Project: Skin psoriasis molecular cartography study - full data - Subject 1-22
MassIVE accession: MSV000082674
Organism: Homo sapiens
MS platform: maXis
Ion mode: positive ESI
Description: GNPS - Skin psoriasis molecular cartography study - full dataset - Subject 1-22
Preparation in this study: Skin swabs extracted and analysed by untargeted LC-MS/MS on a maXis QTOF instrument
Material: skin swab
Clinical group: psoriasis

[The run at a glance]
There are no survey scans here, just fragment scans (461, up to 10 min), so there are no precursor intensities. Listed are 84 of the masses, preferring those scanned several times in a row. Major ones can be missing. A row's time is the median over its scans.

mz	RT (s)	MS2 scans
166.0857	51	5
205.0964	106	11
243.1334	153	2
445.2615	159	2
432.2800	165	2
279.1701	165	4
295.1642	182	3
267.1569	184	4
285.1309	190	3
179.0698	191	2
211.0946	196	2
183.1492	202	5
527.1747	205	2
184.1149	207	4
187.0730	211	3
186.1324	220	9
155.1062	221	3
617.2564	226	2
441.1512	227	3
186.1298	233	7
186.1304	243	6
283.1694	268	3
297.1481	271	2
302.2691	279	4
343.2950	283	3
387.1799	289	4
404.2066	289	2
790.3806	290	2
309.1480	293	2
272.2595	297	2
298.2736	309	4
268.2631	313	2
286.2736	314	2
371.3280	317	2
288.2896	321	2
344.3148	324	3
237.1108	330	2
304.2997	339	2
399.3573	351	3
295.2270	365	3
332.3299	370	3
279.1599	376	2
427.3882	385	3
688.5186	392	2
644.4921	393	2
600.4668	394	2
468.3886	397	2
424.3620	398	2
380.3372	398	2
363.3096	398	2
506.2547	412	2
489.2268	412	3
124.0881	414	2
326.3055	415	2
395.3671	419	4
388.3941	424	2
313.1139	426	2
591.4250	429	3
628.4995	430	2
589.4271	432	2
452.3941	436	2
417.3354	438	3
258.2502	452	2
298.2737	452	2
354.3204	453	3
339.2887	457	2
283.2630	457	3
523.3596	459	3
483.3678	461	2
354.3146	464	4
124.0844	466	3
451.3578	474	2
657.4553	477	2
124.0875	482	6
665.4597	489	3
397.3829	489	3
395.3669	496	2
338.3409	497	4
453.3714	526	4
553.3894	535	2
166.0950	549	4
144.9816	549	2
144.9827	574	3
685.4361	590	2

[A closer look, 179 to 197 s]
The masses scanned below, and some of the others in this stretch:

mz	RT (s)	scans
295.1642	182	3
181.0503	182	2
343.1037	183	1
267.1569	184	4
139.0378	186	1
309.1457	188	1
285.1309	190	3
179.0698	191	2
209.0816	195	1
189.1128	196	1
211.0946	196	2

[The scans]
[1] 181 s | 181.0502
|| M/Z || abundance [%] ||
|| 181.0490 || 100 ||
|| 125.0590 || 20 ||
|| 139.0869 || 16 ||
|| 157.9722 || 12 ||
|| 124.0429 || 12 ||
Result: Best ion formula, uncertain: C9H9O4+. This scan alone may not settle the call.

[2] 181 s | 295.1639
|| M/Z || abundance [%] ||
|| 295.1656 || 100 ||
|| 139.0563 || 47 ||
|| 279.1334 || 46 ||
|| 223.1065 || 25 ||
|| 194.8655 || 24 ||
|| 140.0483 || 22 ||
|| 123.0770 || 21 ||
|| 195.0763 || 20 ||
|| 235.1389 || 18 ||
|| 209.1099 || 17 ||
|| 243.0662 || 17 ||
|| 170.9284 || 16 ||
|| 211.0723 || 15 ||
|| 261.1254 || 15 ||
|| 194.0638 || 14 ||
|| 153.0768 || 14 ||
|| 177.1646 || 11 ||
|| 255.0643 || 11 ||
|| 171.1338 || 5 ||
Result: Best ion formula, uncertain: C15H23N2O4+. This scan alone may not settle the call.

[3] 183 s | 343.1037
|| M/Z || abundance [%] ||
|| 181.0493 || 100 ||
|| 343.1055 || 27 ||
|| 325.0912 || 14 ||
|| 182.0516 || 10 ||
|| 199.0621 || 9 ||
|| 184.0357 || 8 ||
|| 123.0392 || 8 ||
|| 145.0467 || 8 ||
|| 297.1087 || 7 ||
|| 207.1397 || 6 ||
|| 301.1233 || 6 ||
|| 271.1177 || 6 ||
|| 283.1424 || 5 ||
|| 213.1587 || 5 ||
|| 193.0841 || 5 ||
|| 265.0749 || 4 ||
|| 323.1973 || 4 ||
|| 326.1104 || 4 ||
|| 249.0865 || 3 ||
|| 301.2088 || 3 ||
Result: Best ion formula, uncertain: C15H19O9+. Confidence 0.70.

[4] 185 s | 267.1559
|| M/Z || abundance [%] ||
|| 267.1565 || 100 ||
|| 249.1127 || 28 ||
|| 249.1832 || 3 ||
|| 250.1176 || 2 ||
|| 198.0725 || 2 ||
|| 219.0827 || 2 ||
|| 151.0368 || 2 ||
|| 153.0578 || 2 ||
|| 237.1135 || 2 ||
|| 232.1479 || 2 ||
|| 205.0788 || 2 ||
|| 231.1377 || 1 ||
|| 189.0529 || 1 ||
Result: Best ion formula, uncertain: C13H24NaO4+. This scan alone may not settle the call.

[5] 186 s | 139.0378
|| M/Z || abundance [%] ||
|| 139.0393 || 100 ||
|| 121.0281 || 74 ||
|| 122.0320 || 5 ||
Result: Tentatively Salicylic acid, O=C(O)c1ccccc1O (C7H6O3, [M+H]+). Confidence 0.57.
Possible structures for C7H6O3 [M+H]+ (probability):
- Salicylic acid, O=C(O)c1ccccc1O (57%)
- 4-oxocyclohexa-1,5-diene-1-carboxylic acid, O=C1C=CC(C(=O)O)=CC1 (4%)
- other (39%)

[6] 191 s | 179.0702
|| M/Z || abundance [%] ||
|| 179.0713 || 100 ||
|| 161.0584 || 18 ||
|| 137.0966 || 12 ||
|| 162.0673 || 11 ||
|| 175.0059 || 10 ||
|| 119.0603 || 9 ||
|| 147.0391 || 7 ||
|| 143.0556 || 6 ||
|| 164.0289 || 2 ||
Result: C10H11O3+; most likely C10H10O3 as [M+H]+. No structure assigned.

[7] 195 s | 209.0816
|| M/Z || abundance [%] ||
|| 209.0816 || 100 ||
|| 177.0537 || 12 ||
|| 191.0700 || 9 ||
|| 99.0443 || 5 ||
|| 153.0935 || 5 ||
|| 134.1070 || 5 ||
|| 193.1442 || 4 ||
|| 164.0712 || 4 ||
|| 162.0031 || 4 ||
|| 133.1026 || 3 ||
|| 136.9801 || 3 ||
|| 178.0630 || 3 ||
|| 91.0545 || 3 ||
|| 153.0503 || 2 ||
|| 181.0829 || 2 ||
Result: C11H13O4+; most likely C11H12O4 as [M+H]+. No structure assigned. Confidence 0.83.

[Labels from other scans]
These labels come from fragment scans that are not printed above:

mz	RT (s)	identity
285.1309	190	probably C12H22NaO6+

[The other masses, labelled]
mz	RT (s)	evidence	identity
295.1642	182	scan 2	tentatively C15H23N2O4+
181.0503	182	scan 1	tentatively C9H9O4+
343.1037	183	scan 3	tentatively C15H19O9+
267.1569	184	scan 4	tentatively C13H24NaO4+
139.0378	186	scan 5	tentatively Salicylic acid, C7H6O3 [M+H]+
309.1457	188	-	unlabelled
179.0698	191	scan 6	probably C10H10O3 [M+H]+
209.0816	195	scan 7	probably C11H12O4 [M+H]+
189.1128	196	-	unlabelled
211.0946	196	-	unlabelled